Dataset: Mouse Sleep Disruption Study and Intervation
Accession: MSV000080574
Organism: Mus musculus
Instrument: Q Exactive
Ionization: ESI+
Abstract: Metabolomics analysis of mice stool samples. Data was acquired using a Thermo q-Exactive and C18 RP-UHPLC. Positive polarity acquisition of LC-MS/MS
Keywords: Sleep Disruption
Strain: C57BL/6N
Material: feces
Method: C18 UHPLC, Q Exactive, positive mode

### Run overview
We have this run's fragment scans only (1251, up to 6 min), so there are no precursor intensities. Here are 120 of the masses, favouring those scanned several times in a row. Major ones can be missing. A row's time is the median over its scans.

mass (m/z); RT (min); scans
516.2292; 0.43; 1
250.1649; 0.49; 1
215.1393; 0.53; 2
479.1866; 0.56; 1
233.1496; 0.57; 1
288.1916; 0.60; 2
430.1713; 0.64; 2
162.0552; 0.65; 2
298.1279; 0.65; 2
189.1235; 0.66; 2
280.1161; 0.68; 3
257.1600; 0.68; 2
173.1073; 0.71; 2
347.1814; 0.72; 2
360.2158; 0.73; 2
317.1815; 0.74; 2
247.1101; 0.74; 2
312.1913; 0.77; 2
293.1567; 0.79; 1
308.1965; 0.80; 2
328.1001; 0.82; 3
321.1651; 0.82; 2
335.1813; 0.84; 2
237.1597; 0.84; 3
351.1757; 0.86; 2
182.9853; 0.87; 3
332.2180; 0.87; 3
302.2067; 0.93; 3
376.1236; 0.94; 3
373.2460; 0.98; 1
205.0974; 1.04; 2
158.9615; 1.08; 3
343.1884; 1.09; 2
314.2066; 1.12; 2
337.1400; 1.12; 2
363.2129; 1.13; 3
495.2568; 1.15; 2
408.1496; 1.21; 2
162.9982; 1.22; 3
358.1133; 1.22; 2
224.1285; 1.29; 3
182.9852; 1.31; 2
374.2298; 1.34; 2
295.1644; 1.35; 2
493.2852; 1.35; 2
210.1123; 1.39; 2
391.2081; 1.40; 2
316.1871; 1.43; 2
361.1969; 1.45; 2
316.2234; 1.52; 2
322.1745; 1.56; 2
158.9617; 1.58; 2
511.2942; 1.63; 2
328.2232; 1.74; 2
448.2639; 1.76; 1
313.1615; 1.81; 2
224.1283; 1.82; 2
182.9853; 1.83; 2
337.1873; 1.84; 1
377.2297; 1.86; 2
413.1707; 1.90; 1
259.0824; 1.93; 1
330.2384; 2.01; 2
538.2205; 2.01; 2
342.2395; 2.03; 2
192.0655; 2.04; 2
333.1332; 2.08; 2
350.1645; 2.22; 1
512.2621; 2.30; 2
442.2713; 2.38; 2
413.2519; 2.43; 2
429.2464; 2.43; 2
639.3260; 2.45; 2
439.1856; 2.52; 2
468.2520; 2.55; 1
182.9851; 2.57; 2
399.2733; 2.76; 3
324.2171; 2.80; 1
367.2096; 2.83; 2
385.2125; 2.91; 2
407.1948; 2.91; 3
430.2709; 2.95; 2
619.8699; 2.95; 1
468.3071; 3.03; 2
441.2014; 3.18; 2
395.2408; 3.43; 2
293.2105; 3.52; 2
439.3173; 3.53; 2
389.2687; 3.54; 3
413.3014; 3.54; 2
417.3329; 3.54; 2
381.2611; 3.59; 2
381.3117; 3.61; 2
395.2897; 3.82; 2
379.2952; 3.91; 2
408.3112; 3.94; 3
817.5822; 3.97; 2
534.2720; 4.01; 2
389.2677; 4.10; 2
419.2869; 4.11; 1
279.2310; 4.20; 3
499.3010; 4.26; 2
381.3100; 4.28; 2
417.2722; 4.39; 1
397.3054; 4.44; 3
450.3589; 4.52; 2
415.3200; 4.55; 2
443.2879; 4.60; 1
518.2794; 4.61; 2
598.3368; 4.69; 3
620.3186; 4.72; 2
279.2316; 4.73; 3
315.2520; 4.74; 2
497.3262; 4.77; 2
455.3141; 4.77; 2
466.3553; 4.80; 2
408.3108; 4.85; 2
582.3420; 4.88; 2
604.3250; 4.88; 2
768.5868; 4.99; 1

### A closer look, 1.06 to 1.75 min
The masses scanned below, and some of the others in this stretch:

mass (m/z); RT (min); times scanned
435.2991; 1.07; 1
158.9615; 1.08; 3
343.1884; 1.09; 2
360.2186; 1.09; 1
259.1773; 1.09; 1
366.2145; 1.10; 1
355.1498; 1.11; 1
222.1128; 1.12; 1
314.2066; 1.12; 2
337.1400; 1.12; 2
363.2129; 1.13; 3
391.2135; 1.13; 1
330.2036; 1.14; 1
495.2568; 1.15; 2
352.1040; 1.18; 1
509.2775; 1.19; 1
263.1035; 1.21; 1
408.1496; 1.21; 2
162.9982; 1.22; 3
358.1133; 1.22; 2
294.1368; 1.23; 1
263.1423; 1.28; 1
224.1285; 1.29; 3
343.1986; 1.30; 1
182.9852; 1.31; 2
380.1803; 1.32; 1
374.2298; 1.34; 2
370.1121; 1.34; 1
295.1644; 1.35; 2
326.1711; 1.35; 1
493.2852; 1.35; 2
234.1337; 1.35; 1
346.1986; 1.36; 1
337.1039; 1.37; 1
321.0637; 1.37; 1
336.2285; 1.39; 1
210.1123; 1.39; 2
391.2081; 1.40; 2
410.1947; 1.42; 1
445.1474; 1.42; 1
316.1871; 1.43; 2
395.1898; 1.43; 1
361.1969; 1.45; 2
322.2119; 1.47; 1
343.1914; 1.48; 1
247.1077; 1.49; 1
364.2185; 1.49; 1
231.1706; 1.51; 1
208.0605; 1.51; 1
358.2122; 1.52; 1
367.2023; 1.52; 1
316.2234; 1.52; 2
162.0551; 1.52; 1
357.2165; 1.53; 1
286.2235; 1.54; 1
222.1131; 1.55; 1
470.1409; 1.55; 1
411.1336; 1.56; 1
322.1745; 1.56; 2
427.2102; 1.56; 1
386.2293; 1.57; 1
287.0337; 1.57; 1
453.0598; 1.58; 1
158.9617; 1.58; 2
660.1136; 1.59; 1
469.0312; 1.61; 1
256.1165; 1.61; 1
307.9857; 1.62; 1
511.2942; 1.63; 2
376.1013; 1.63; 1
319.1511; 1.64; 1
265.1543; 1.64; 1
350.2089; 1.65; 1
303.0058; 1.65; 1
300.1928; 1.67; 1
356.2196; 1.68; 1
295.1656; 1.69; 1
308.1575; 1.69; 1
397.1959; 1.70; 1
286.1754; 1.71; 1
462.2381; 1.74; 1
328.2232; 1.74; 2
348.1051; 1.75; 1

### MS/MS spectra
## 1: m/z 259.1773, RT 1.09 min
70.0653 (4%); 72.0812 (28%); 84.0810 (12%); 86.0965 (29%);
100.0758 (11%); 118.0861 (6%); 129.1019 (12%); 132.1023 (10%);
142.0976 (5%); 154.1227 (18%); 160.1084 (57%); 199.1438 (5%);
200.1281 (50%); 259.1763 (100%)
C11H23N4O3+; most likely C11H22N4O3 as [M+H]+. No structure assigned. Class: Carboxylic acids and derivatives.
Assigned peaks:
  259.1763 precursor
  200.1281 C10H18NO3+ loss of CH5N3
  199.1438 C10H19N2O2+ loss of CH4N2O
  160.1084 C6H14N3O2+ loss of C5H9NO
  154.1227 C9H16NO+ loss of C2H7N3O2
  142.0976 C6H12N3O+ loss of C5H11NO2
  132.1023 C6H14NO2+ loss of C5H9N3O
  129.1019 C6H13N2O+ loss of C5H10N2O2
  118.0861 C5H12NO2+ loss of C6H11N3O
  100.0758 C5H10NO+ loss of C6H13N3O2
  86.0965 C5H12N+ loss of C6H11N3O3
  84.0810 C5H10N+ loss of C6H13N3O3
  72.0812 C4H10N+ loss of C7H13N3O3
  70.0653 C4H8N+ loss of C7H15N3O3
Ranked candidates for C11H22N4O3 [M+H]+:
  CC(C)C(NC(=O)CCCCNC(=N)N)C(=O)O (in silico) (0.19)
  other (0.81)

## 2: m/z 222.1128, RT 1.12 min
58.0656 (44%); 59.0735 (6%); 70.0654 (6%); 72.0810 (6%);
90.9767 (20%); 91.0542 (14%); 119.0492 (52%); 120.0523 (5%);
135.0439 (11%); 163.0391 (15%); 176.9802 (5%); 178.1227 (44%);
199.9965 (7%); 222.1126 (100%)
Ion formula C12H16NO3+; adduct and structure open.
Assigned peaks:
  222.1126 precursor
  178.1227 C11H16NO+ loss of CO2
  163.0391 C9H7O3+ loss of C3H9N
  135.0439 C8H7O2+ loss of C4H9NO
  119.0492 C8H7O+ loss of C4H9NO2
  91.0542 C7H7+ loss of C5H9NO3
  72.0810 C4H10N+ loss of C8H6O3
  70.0654 C4H8N+ loss of C8H8O3
  58.0656 C3H8N+ loss of C9H8O3
Ranked candidates for C12H16NO3 [M]+:
  C[N+](C)(C)CC(=O)c1ccc(C(=O)O)cc1 (in silico) (0.09)
  C[N+](C)(C)C(C(=O)O)C(=O)c1ccccc1 (in silico) (0.07)
  other (0.84)

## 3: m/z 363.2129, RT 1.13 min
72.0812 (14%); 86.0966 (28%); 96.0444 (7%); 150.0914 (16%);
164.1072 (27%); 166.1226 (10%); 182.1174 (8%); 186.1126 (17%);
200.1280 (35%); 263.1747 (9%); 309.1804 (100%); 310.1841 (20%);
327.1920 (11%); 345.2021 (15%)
C16H31N2O7+; most likely C16H30N2O7 as [M+H]+. No structure assigned.
Assigned peaks:
  345.2021 C16H29N2O6+ loss of H2O
  327.1920 C16H27N2O5+ loss of 2 H2O
  309.1804 C16H25N2O4+ loss of 3 H2O
  263.1747 C15H23N2O2+
  200.1280 C10H18NO3+ loss of C6H13NO4
  186.1126 C9H16NO3+ loss of C7H15NO4
  182.1174 C10H16NO2+ loss of C6H15NO5
  166.1226 C10H16NO+ loss of C6H15NO6
  164.1072 C10H14NO+
  150.0914 C9H12NO+
  96.0444 C5H6NO+
  86.0966 C5H12N+
  72.0812 C4H10N+

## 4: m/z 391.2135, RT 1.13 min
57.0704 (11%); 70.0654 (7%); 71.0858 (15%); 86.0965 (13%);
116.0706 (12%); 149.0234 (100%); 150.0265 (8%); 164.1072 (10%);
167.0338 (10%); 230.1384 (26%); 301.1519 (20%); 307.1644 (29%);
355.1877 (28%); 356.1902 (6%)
Low-mass fragments fit 116.0706 C5H10NO2+, 86.0965 C5H12N+, 71.0858 C5H11+, 70.0654 C4H8N+, 57.0704 C4H9+.

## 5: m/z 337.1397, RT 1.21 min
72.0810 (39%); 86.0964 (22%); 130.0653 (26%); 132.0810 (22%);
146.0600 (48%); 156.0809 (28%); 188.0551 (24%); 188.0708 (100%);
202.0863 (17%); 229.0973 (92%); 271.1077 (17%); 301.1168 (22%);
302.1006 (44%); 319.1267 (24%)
C16H21N2O6+; most likely C16H20N2O6 as [M+H]+. No structure assigned.
Assigned peaks:
  319.1267 C16H19N2O5+ loss of H2O
  302.1006 C16H16NO5+ loss of H2O + NH3
  301.1168 C16H17N2O4+ loss of 2 H2O
  271.1077 C15H15N2O3+
  229.0973 C13H13N2O2+ loss of C3H8O4
  202.0863 C12H12NO2+ loss of C4H9NO4
  188.0708 C11H10NO2+ loss of C5H11NO4
  188.0551 C7H10NO5+ loss of C9H11NO
  156.0809 C11H10N+ loss of C5H11NO6
  146.0600 C9H8NO+ loss of C7H13NO5
  132.0810 C9H10N+
  130.0653 C9H8N+
  86.0964 C5H12N+
  72.0810 C4H10N+

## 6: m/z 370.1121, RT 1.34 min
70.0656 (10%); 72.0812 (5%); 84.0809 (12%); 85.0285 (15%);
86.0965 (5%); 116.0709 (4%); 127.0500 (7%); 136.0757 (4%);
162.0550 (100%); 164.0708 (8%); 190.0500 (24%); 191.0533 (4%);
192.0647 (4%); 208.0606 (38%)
C16H20NO9+; most likely C16H19NO9 as [M+H]+. No structure assigned.
Assigned peaks:
  208.0606 C10H10NO4+ loss of C6H10O5
  190.0500 C10H8NO3+ loss of C6H12O6
  164.0708 C9H10NO2+
  162.0550 C9H8NO2+
  136.0757 C8H10NO+
  116.0709 C5H10NO2+
  86.0965 C5H12N+
  85.0285 C4H5O2+
  84.0809 C5H10N+
  72.0812 C4H10N+
  70.0656 C4H8N+
Ranked candidates for C16H19NO9 [M+H]+:
  7-hydroxy-2-oxindole-3-acetic acid beta-glucoside, O=C(O)CC1C(=O)Nc2c(OC3OC(CO)C(O)C(O)C3O)cccc21 (0.21)
  other (0.79)

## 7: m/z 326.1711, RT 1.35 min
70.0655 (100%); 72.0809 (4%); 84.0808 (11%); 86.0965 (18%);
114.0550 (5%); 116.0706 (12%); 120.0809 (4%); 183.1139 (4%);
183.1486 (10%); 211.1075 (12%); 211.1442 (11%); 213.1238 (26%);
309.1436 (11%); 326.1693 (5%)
C15H24N3O5+; most likely C15H23N3O5 as [M+H]+. No structure assigned.
Assigned peaks:
  326.1693 precursor
  309.1436 C15H21N2O5+ loss of NH3
  213.1238 C10H17N2O3+ loss of C5H7NO2
  211.1442 C11H19N2O2+ loss of C4H5NO3
  211.1075 C10H15N2O3+ loss of C5H9NO2
  183.1486 C10H19N2O+ loss of C5H5NO4
  116.0706 C5H10NO2+
  114.0550 C5H8NO2+
  86.0965 C5H12N+
  84.0808 C5H10N+
  70.0655 C4H8N+

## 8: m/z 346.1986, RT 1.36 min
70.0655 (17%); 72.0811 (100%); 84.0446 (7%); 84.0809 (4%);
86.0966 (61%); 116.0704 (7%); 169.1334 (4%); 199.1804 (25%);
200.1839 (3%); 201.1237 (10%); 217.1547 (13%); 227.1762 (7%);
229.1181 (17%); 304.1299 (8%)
C15H28N3O6+; most likely C15H27N3O6 as [M+H]+. No structure assigned.
Assigned peaks:
  229.1181 C10H17N2O4+ loss of C5H11NO2
  227.1762 C12H23N2O2+ loss of C3H5NO4
  217.1547 C10H21N2O3+ loss of C5H7NO3
  201.1237 C9H17N2O3+ loss of C6H11NO3
  199.1804 C11H23N2O+ loss of C4H5NO5
  116.0704 C5H10NO2+
  86.0966 C5H12N+
  84.0446 C4H6NO+
  72.0811 C4H10N+
  70.0655 C4H8N+

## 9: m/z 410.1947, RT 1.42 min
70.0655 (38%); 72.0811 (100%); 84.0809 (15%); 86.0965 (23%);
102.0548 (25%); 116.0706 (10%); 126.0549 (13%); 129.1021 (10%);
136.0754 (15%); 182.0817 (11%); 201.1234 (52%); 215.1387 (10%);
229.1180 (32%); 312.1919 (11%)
C19H28N3O7+; most likely C19H27N3O7 as [M+H]+. No structure assigned. Class: Polypeptides.
Assigned peaks:
  312.1919 C15H26N3O4+ loss of C4H2O3
  229.1180 C10H17N2O4+ loss of C9H11NO3
  215.1387 C10H19N2O3+ loss of C9H9NO4
  201.1234 C9H17N2O3+
  182.0817 C9H12NO3+
  136.0754 C8H10NO+
  129.1021 C6H13N2O+
  126.0549 C6H8NO2+
  116.0706 C5H10NO2+
  102.0548 C4H8NO2+
  86.0965 C5H12N+
  84.0809 C5H10N+
  72.0811 C4H10N+
  70.0655 C4H8N+
Ranked candidates for C19H27N3O7 [M+H]+:
  Val-Glu-Tyr, CC(C)C(N)C(=O)NC(CCC(=O)O)C(=O)NC(Cc1ccc(O)cc1)C(=O)O (0.48)
  Glu-Val-Tyr, CC(C)C(NC(=O)C(N)CCC(=O)O)C(=O)NC(Cc1ccc(O)cc1)C(=O)O (0.08)
  other (0.44)

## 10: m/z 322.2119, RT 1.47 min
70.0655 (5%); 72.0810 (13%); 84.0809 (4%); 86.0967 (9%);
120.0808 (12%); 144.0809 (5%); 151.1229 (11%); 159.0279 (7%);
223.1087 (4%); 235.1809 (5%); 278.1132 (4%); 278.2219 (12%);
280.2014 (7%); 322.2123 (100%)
C17H28N3O3+; most likely C17H27N3O3 as [M+H]+. No structure assigned.
Assigned peaks:
  322.2123 precursor
  280.2014 C15H26N3O2+ loss of C2H2O
  278.2219 C16H28N3O+ loss of CO2
  235.1809 C14H23N2O+ loss of C3H5NO2
  223.1087 C11H15N2O3+ loss of C6H13N
  151.1229 C9H15N2+ loss of C8H13NO3
  144.0809 C10H10N+ loss of C7H18N2O3
  120.0808 C8H10N+
  86.0967 C5H12N+
  84.0809 C5H10N+
  72.0810 C4H10N+
  70.0655 C4H8N+

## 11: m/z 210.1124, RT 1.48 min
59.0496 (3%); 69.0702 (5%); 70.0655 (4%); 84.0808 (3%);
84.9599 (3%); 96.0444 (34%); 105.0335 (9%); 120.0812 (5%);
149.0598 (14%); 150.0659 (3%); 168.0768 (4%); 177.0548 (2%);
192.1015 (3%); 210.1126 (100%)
Ion formula C11H16NO3+; adduct and structure open.
Assigned peaks:
  210.1126 precursor
  192.1015 C11H14NO2+ loss of H2O
  149.0598 C9H9O2+ loss of C2H7NO
  120.0812 C8H10N+ loss of C3H6O3
  105.0335 C7H5O+ loss of C4H11NO2
  96.0444 C5H6NO+ loss of C6H10O2
  84.0808 C5H10N+ loss of C6H6O3
  70.0655 C4H8N+ loss of C7H8O3
  69.0702 C5H9+ loss of C6H7NO3
  59.0496 C3H7O+ loss of C8H9NO2

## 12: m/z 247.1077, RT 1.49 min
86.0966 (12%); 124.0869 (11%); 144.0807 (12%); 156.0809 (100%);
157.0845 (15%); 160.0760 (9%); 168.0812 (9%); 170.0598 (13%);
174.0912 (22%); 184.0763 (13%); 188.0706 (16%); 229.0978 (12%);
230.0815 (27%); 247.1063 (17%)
C13H15N2O3+; most likely C13H14N2O3 as [M+H]+. No structure assigned.
Assigned peaks:
  247.1063 precursor
  230.0815 C13H12NO3+ loss of NH3
  229.0978 C13H13N2O2+ loss of H2O
  188.0706 C11H10NO2+ loss of C2H5NO
  184.0763 C12H10NO+ loss of CH5NO2
  174.0912 C11H12NO+ loss of C2H3NO2
  170.0598 C11H8NO+ loss of C2H7NO2
  168.0812 C12H10N+ loss of CH5NO3
  160.0760 C10H10NO+ loss of C3H5NO2
  156.0809 C11H10N+ loss of C2H5NO3
  144.0807 C10H10N+ loss of C3H5NO3
Ranked candidates for C13H14N2O3 [M+H]+:
  O=C(O)C1Cc2c([nH]c3ccccc23)C(CO)N1 (0.43)
  2-amino-5-(1H-indol-3-yl)-4-oxopentanoic acid, NC(CC(=O)Cc1c[nH]c2ccccc12)C(=O)O (0.04)
  other (0.53)

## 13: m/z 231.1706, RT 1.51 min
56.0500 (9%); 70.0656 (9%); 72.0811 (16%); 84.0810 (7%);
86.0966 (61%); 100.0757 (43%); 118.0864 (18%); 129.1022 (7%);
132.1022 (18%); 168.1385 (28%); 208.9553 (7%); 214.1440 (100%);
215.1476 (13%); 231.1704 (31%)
C11H23N2O3+; most likely C11H22N2O3 as [M+H]+. No structure assigned. Class: Carboxylic acids and derivatives.
Assigned peaks:
  231.1704 precursor
  214.1440 C11H20NO3+ loss of NH3
  168.1385 C10H18NO+ loss of CH5NO2
  132.1022 C6H14NO2+ loss of C5H9NO
  129.1022 C6H13N2O+ loss of C5H10O2
  118.0864 C5H12NO2+ loss of C6H11NO
  100.0757 C5H10NO+ loss of C6H13NO2
  86.0966 C5H12N+ loss of C6H11NO3
  84.0810 C5H10N+ loss of C6H13NO3
  72.0811 C4H10N+ loss of C7H13NO3
  70.0656 C4H8N+ loss of C7H15NO3
  56.0500 C3H6N+ loss of C8H17NO3
Ranked candidates for C11H22N2O3 [M+H]+:
  2-(5-aminopentanoylamino)-4-methylpentanoic acid, CC(C)CC(NC(=O)CCCCN)C(=O)O (0.36)
  other (0.64)

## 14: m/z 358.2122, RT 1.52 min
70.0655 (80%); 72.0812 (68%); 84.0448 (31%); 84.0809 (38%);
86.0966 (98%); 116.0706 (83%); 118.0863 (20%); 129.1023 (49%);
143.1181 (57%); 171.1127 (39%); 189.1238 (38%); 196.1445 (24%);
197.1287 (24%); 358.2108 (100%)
Formula candidates: C20H28N3O3+ 0.56. If right, neutral C20H27N3O3, [M+H]+. If C20H28N3O3+: assigned product ions: 197.1287 C10H17N2O2+, 196.1445 C10H18N3O+, 189.1238 C8H17N2O3+, 171.1127 C8H15N2O2+, 143.1181 C7H15N2O+, 129.1023 C6H13N2O+, 118.0863 C5H12NO2+, 116.0706 C5H10NO2+, 86.0966 C5H12N+, 84.0809 C5H10N+, 84.0448 C4H6NO+, 72.0812 C4H10N+, 70.0655 C4H8N+.

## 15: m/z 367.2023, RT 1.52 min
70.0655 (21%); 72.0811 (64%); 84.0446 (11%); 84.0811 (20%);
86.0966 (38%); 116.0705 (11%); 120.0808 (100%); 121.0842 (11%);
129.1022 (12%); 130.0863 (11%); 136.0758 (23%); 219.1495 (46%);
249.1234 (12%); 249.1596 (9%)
Best ion formula, uncertain: C22H27N2O3+.
Assigned peaks:
  249.1596 C14H21N2O2+ loss of C8H6O
  249.1234 C13H17N2O3+ loss of C9H10
  219.1495 C13H19N2O+ loss of C9H8O2
  136.0758 C8H10NO+
  130.0863 C6H12NO2+
  129.1022 C6H13N2O+
  120.0808 C8H10N+
  116.0705 C5H10NO2+
  86.0966 C5H12N+
  84.0811 C5H10N+
  84.0446 C4H6NO+
  72.0811 C4H10N+
  70.0655 C4H8N+

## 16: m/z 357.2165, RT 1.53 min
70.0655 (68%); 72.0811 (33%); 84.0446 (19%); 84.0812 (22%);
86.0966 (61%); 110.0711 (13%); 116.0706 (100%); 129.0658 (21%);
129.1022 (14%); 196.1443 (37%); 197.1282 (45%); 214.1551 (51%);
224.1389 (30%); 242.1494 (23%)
C16H29N4O5+; most likely C16H28N4O5 as [M+H]+. No structure assigned. Class: Carboxylic acids and derivatives.
Assigned peaks:
  242.1494 C11H20N3O3+ loss of C5H9NO2
  224.1389 C11H18N3O2+ loss of C5H11NO3
  214.1551 C10H20N3O2+ loss of C6H9NO3
  197.1282 C10H17N2O2+ loss of C6H12N2O3
  196.1443 C10H18N3O+ loss of C6H11NO4
  129.1022 C6H13N2O+
  129.0658 C5H9N2O2+
  116.0706 C5H10NO2+
  110.0711 C5H8N3+
  86.0966 C5H12N+
  84.0812 C5H10N+
  84.0446 C4H6NO+
  72.0811 C4H10N+
  70.0655 C4H8N+
Ranked candidates for C16H28N4O5 [M+H]+:
  Gln-Ile-Pro, CCC(C)C(NC(=O)C(N)CCC(N)=O)C(=O)N1CCCC1C(=O)O (0.15)
  Gln-Leu-Pro, CC(C)CC(NC(=O)C(N)CCC(N)=O)C(=O)N1CCCC1C(=O)O (0.08)
  other (0.77)

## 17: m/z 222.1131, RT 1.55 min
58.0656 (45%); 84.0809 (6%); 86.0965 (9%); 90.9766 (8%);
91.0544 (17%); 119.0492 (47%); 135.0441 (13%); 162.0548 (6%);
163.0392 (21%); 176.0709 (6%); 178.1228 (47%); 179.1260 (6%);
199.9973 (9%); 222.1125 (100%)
Ion formula C12H16NO3+; adduct and structure open.
Assigned peaks:
  222.1125 precursor
  178.1228 C11H16NO+ loss of CO2
  176.0709 C10H10NO2+ loss of C2H6O
  163.0392 C9H7O3+ loss of C3H9N
  162.0548 C9H8NO2+ loss of C3H8O
  135.0441 C8H7O2+ loss of C4H9NO
  119.0492 C8H7O+ loss of C4H9NO2
  91.0544 C7H7+ loss of C5H9NO3
  86.0965 C5H12N+ loss of C7H4O3
  84.0809 C5H10N+ loss of C7H6O3
  58.0656 C3H8N+ loss of C9H8O3
Ranked candidates for C12H16NO3 [M]+:
  C[N+](C)(C)CC(=O)c1ccc(C(=O)O)cc1 (in silico) (0.09)
  C[N+](C)(C)C(C(=O)O)C(=O)c1ccccc1 (in silico) (0.07)
  other (0.84)

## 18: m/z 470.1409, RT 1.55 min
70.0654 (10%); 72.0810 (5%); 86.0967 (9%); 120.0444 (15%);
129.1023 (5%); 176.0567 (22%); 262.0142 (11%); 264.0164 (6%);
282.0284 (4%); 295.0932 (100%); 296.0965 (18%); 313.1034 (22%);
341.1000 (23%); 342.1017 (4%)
C20H20N7O7+; most likely C20H19N7O7 as [M+H]+. No structure assigned. Class: Carboxylic acids and derivatives.
Assigned peaks:
  341.1000 C15H13N6O4+ loss of C5H7NO3
  176.0567 C7H6N5O+
  129.1023 C6H13N2O+
  120.0444 C7H6NO+
  86.0967 C5H12N+
  72.0810 C4H10N+
  70.0654 C4H8N+
Ranked candidates for C20H19N7O7 [M+H]+:
  N=c1nc(O)c2nc(CN(C=O)c3ccc(C(=O)NC(CCC(=O)O)C(=O)O)cc3)cnc2[nH]1 (0.45)
  other (0.55)

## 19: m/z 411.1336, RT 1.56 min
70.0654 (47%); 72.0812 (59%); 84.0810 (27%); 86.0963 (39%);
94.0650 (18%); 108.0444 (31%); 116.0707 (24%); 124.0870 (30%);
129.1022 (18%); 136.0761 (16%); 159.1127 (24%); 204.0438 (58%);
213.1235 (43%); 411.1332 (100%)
C17H23N4O6S+; most likely C17H22N4O6S as [M+H]+. No structure assigned. Class: Benzene and substituted derivatives. This scan alone may not settle the call.
Assigned peaks:
  411.1332 precursor
  213.1235 C10H17N2O3+ loss of C7H6N2O3S
  159.1127 C7H15N2O2+
  136.0761 C8H10NO+
  129.1022 C6H13N2O+
  124.0870 C6H10N3+
  116.0707 C5H10NO2+
  108.0444 C6H6NO+
  94.0650 C6H8N+
  86.0963 C5H12N+
  84.0810 C5H10N+
  72.0812 C4H10N+
  70.0654 C4H8N+

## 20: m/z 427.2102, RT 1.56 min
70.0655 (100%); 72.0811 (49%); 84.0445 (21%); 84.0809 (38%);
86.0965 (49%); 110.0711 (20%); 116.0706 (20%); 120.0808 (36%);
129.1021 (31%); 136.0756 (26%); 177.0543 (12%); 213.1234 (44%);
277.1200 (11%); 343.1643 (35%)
Low-mass fragments fit 120.0808 C8H10N+, 116.0706 C5H10NO2+, 86.0965 C5H12N+, 84.0809 C5H10N+, 84.0445 C4H6NO+, 72.0811 C4H10N+, 70.0655 C4H8N+. Possible markers: 120.0808 (phenylalanine immonium), 86.0965 (leucine or isoleucine immonium), 84.0809 (lysine or pipecolate immonium).

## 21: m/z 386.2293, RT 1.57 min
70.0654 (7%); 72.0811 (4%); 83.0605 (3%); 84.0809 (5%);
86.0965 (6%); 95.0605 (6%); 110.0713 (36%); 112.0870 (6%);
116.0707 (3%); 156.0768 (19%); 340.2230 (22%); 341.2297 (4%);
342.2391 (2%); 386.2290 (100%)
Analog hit: a known compound | CCCCCC(C)NC(Cc1cnc[nH]1)C(=O)O | [M+H]+ | delta +132.0423 | +C5H8O4. Ion C18H32N3O6+, neutral C18H31N3O6. The link is tentative.
Assigned peaks:
  386.2290 precursor
  342.2391 C17H32N3O4+ loss of CO2
  340.2230 C17H30N3O4+ loss of CH2O2
  156.0768 C6H10N3O2+
  112.0870 C5H10N3+
  110.0713 C5H8N3+
  95.0605 C5H7N2+
  83.0605 C4H7N2+

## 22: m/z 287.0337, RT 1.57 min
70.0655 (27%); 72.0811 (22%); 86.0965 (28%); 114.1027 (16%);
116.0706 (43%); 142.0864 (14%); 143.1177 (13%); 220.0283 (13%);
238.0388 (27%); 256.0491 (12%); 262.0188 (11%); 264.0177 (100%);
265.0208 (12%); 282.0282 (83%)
Low-mass fragments fit 86.0965 C5H12N+, 72.0811 C4H10N+, 70.0655 C4H8N+. Possible markers: 86.0965 (leucine or isoleucine immonium), 70.0655 (proline immonium).

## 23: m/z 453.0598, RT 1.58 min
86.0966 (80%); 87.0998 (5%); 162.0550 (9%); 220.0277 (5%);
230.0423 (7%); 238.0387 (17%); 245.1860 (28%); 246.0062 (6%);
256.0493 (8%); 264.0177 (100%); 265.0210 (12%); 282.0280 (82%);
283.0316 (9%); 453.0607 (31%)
Low-mass fragments fit 86.0966 C5H12N+. Possible markers: 86.0966 (leucine or isoleucine immonium). Formula candidates: C18H17N2O10S+ 0.27.

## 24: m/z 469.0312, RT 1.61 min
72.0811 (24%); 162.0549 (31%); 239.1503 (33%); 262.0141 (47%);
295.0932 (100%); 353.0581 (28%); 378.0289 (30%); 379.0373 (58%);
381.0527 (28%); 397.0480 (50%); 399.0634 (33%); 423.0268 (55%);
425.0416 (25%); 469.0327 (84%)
Neutral losses: CO2 to 425.0416, CH2O2 to 423.0268. Low-mass fragments fit 72.0811 C4H10N+.

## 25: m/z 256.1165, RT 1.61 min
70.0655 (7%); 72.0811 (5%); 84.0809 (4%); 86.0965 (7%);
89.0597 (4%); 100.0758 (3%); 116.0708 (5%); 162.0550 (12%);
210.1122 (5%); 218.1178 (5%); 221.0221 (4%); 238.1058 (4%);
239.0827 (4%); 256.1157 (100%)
Best ion formula, uncertain: C10H19NNaO5+. This scan alone may not settle the call.
Assigned peaks:
  256.1157 precursor
  238.1058 C10H17NNaO4+ loss of H2O
  116.0708 C5H10NO2+ loss of C5H9NaO3
  100.0758 C5H10NO+ loss of C5H9NaO4
  89.0597 C4H9O2+ loss of C6H10NNaO3
  86.0965 C5H12N+ loss of C5H7NaO5
  84.0809 C5H10N+ loss of C5H9NaO5
  72.0811 C4H10N+ loss of C6H9NaO5
  70.0655 C4H8N+ loss of C6H11NaO5
Ranked candidates for C10H19NO5 [M+Na]+:
  Hopantenic acid, CC(C)(CO)C(O)C(=O)NCCCC(=O)O (0.29)
  other (0.71)

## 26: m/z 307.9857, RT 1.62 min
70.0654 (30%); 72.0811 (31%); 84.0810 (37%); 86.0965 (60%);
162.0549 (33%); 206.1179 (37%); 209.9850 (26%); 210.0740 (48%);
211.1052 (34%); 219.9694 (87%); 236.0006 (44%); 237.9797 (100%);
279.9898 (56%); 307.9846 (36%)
Likely iron adduct ion: FeC11H10NO6+.

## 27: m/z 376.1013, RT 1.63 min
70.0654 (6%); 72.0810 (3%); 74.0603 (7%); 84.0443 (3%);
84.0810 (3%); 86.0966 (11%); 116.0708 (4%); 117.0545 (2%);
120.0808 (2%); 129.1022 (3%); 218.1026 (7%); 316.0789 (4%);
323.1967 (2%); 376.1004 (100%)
Neutral losses: C2H4O2 to 316.0789. Low-mass fragments fit 120.0808 C8H10N+, 117.0545 C5H9O3+, 116.0708 C5H10NO2+, 86.0966 C5H12N+, 84.0810 C5H10N+, 84.0443 C4H6NO+, 74.0603 C3H8NO+, 72.0810 C4H10N+, 70.0654 C4H8N+. Possible markers: 120.0808 (phenylalanine immonium), 86.0966 (leucine or isoleucine immonium), 84.0810 (lysine or pipecolate immonium).

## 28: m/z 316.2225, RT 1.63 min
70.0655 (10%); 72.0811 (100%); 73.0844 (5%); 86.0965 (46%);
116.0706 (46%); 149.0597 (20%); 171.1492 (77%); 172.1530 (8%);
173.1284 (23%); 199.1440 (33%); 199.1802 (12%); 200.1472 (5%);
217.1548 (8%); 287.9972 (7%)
[M+H]+ of C15H29N3O4; a weak lead is CC(C)C(N)C(=O)NC(C(=O)NC(C(=O)O)C(C)C)C(C)C or something close to it. Class: Polypeptides.
Assigned peaks:
  217.1548 C10H21N2O3+ loss of C5H9NO
  199.1802 C11H23N2O+ loss of C4H7NO3
  199.1440 C10H19N2O2+ loss of C5H11NO2
  173.1284 C8H17N2O2+ loss of C7H13NO2
  171.1492 C9H19N2O+ loss of C6H11NO3
  149.0597 C9H9O2+
  116.0706 C5H10NO2+
  86.0965 C5H12N+
  72.0811 C4H10N+
  70.0655 C4H8N+

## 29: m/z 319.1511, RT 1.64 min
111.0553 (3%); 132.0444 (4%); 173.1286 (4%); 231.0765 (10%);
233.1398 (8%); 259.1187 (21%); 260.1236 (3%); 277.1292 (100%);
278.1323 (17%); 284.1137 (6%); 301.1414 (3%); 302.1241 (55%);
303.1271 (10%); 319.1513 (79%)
Best ion formula, uncertain: C14H19N6O3+.
Assigned peaks:
  319.1513 precursor
  302.1241 C14H16N5O3+ loss of NH3
  284.1137 C14H14N5O2+ loss of H2O + NH3
  277.1292 C13H17N4O3+ loss of CH2N2
  259.1187 C13H15N4O2+ loss of CH4N2O
  233.1398 C12H17N4O+ loss of C2H2N2O2
  231.0765 C12H11N2O3+ loss of C2H8N4

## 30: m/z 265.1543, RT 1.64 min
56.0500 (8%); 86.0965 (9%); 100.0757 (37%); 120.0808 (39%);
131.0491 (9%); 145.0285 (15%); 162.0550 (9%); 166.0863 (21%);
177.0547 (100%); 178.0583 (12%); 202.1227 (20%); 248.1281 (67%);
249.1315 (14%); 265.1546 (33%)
Ion formula C14H21N2O3+; adduct and structure open.
Assigned peaks:
  265.1546 precursor
  248.1281 C14H18NO3+ loss of NH3
  202.1227 C13H16NO+ loss of CH5NO2
  177.0547 C10H9O3+ loss of C4H12N2
  166.0863 C9H12NO2+ loss of C5H9NO
  162.0550 C9H8NO2+ loss of C5H13NO
  145.0285 C9H5O2+
  131.0491 C9H7O+ loss of C5H14N2O2
  120.0808 C8H10N+ loss of C6H11NO3
  100.0757 C5H10NO+ loss of C9H11NO2
  86.0965 C5H12N+ loss of C9H9NO3
  56.0500 C3H6N+

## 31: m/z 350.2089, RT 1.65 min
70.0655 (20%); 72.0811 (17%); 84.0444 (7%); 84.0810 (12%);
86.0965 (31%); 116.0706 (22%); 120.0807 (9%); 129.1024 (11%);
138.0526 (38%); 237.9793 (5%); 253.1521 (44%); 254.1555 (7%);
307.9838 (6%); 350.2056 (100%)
Low-mass fragments fit 120.0807 C8H10N+, 116.0706 C5H10NO2+, 86.0965 C5H12N+, 84.0810 C5H10N+, 84.0444 C4H6NO+, 72.0811 C4H10N+, 70.0655 C4H8N+. Possible markers: 120.0807 (phenylalanine immonium), 86.0965 (leucine or isoleucine immonium), 84.0810 (lysine or pipecolate immonium).

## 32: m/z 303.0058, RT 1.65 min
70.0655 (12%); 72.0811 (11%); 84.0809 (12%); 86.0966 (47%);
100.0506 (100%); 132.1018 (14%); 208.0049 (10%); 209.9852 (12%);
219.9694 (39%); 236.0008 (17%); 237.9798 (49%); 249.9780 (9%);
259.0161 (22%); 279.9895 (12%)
Likely iron adduct ion: FeC12H11N2O4+. This scan alone may not settle the call.

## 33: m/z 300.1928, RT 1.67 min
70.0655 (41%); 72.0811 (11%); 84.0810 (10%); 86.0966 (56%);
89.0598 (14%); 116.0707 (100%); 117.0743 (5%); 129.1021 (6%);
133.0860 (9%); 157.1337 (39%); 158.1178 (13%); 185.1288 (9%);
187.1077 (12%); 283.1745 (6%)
C14H26N3O4+; most likely C14H25N3O4 as [M+H]+. No structure assigned. Class: Carboxylic acids and derivatives.
Assigned peaks:
  187.1077 C8H15N2O3+ loss of C6H11NO
  185.1288 C9H17N2O2+ loss of C5H9NO2
  158.1178 C8H16NO2+ loss of C6H10N2O2
  157.1337 C8H17N2O+ loss of C6H9NO3
  129.1021 C6H13N2O+ loss of C8H13NO3
  116.0707 C5H10NO2+ loss of C9H16N2O2
  86.0966 C5H12N+
  84.0810 C5H10N+
  72.0811 C4H10N+
  70.0655 C4H8N+
Ranked candidates for C14H25N3O4 [M+H]+:
  Ala-Ile-Pro, CCC(C)C(NC(=O)C(C)N)C(=O)N1CCCC1C(=O)O (0.50)
  Ala-Leu-Pro, CC(C)CC(NC(=O)C(C)N)C(=O)N1CCCC1C(=O)O (0.04)
  Leu-Ala-Pro, CC(C)CC(N)C(=O)NC(C)C(=O)N1CCCC1C(=O)O (0.03)
  other (0.43)

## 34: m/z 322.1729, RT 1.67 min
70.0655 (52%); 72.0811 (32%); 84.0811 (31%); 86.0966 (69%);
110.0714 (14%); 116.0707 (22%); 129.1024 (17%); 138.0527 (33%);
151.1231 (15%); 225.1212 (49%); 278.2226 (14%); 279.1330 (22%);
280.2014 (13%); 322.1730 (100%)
C14H25N3NaO4+; most likely C14H25N3O4 as [M+Na]+. No structure assigned.
Assigned peaks:
  322.1730 precursor
  279.1330 C12H20N2NaO4+ loss of C2H5N
  225.1212 C9H18N2NaO3+ loss of C5H7NO
  151.1231 C9H15N2+ loss of C5H10NNaO4
  138.0527 C5H9NNaO2+ loss of C9H16N2O2
  129.1024 C6H13N2O+ loss of C8H12NNaO3
  116.0707 C5H10NO2+
  110.0714 C5H8N3+
  86.0966 C5H12N+
  84.0811 C5H10N+
  72.0811 C4H10N+
  70.0655 C4H8N+
Ranked candidates for C14H25N3O4 [M+Na]+:
  Leu-Ala-Pro, CC(C)CC(N)C(=O)NC(C)C(=O)N1CCCC1C(=O)O (0.15)
  Ile-Ala-Pro, CCC(C)C(N)C(=O)NC(C)C(=O)N1CCCC1C(=O)O (0.15)
  other (0.70)

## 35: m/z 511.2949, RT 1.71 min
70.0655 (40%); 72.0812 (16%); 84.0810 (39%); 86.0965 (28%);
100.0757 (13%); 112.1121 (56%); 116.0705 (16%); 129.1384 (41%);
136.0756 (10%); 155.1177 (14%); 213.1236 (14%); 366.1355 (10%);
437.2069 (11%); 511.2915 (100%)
C28H39N4O5+; most likely C28H38N4O5 as [M+H]+. No structure assigned. This scan alone may not settle the call.
Assigned peaks:
  511.2915 precursor
  437.2069 C25H29N2O5+ loss of C3H10N2
  366.1355 C21H20NO5+ loss of C7H19N3
  213.1236 C10H17N2O3+
  155.1177 C8H15N2O+
  136.0756 C8H10NO+
  129.1384 C7H17N2+
  116.0705 C5H10NO2+
  112.1121 C7H14N+
  100.0757 C5H10NO+
  86.0965 C5H12N+
  84.0810 C5H10N+
  72.0812 C4H10N+
  70.0655 C4H8N+
Ranked candidates for C28H38N4O5 [M+H]+:
  NCCCNCCCCNCCCN(C(=O)C=Cc1ccc(O)cc1)C(=O)C=Cc1ccc(O)c(O)c1 (0.17)
  O=C1CC(c2ccc(O)cc2)NCCCNCCCCN(C(=O)C=Cc2ccc(O)c(O)c2)CCCN1 (in silico) (0.04)
  other (0.79)

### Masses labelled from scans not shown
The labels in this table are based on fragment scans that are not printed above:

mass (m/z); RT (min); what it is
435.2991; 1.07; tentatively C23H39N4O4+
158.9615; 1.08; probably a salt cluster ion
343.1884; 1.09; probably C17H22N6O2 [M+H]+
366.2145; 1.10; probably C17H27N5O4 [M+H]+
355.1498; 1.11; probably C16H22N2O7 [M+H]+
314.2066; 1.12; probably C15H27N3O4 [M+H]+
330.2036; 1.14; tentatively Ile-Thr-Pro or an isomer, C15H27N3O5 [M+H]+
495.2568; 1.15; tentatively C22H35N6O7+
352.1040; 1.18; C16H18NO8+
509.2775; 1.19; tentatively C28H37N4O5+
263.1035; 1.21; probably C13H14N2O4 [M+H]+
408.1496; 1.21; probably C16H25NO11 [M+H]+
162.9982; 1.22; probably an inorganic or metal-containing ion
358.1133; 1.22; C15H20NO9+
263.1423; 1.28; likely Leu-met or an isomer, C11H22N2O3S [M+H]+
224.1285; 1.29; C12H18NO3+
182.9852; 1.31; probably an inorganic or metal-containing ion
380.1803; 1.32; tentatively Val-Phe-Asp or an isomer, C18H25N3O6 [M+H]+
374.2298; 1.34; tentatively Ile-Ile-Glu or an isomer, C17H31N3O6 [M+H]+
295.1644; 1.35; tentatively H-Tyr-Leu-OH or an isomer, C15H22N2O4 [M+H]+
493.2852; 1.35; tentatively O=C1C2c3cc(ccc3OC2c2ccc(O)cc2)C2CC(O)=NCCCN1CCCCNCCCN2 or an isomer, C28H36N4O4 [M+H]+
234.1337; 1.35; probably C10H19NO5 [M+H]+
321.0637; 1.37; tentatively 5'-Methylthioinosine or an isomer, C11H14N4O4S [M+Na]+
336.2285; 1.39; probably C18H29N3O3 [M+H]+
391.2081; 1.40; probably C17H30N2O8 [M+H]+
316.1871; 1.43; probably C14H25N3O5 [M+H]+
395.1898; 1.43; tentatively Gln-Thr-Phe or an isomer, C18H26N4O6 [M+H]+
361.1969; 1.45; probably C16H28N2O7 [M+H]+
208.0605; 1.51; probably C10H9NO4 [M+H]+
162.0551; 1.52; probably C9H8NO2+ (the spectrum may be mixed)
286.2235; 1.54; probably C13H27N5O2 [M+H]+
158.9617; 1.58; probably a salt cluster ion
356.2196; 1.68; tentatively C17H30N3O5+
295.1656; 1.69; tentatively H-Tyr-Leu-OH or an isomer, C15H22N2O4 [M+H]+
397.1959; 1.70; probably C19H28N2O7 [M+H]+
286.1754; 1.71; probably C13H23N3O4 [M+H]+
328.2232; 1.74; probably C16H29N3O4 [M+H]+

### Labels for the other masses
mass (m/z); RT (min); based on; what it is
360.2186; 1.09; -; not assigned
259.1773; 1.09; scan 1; probably C11H22N4O3 [M+H]+
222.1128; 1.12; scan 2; C12H16NO3+
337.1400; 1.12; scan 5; probably C16H20N2O6 [M+H]+
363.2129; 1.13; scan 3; probably C16H30N2O7 [M+H]+
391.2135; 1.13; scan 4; not assigned
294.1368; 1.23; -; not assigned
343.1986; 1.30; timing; probably [M+NH4]+ of the molecule that gives 326.1711 (C15H23N3O5)
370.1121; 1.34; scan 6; probably C16H19NO9 [M+H]+
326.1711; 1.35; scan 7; probably C15H23N3O5 [M+H]+
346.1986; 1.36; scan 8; probably C15H27N3O6 [M+H]+
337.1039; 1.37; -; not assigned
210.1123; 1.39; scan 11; C11H16NO3+
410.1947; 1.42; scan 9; probably C19H27N3O7 [M+H]+
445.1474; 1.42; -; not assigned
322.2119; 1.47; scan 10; probably C17H27N3O3 [M+H]+
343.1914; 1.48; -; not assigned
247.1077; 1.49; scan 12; probably C13H14N2O3 [M+H]+
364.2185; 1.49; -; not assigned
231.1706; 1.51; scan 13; probably C11H22N2O3 [M+H]+
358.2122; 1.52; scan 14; not assigned
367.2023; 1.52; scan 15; tentatively C22H27N2O3+
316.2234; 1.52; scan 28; tentatively CC(C)C(N)C(=O)NC(C(=O)NC(C(=O)O)C(C)C)C(C)C or an isomer, C15H29N3O4 [M+H]+
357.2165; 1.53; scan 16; probably C16H28N4O5 [M+H]+
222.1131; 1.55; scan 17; C12H16NO3+
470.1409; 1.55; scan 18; probably C20H19N7O7 [M+H]+
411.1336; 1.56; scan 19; probably C17H22N4O6S [M+H]+
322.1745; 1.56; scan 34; probably C14H25N3O4 [M+Na]+
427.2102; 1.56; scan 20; not assigned
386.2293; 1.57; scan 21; probably C18H31N3O6 [M+H]+
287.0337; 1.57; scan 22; not assigned
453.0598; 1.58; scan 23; not assigned
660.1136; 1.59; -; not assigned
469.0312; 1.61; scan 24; not assigned
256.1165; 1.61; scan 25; tentatively C10H19NNaO5+
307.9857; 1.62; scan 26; probably an iron adduct ion
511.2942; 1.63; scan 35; probably C28H38N4O5 [M+H]+
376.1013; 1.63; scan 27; not assigned
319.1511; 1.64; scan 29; tentatively C14H19N6O3+
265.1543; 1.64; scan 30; C14H21N2O3+
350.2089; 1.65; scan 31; not assigned
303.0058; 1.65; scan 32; probably an iron adduct ion
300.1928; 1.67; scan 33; probably C14H25N3O4 [M+H]+
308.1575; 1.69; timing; probably [M+Na]+ of the molecule that gives 286.1754 (C13H23N3O4)
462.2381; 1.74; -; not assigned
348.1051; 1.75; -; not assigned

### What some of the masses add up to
- At 1.35 min, 2 masses probably come from one molecule, C15H23N3O5: 326.1711 [M+H]+ and 343.1986 [M+NH4]+.
- At 1.71 min, 2 masses probably come from one molecule, C13H23N3O4: 286.1754 [M+H]+ and 308.1575 [M+Na]+.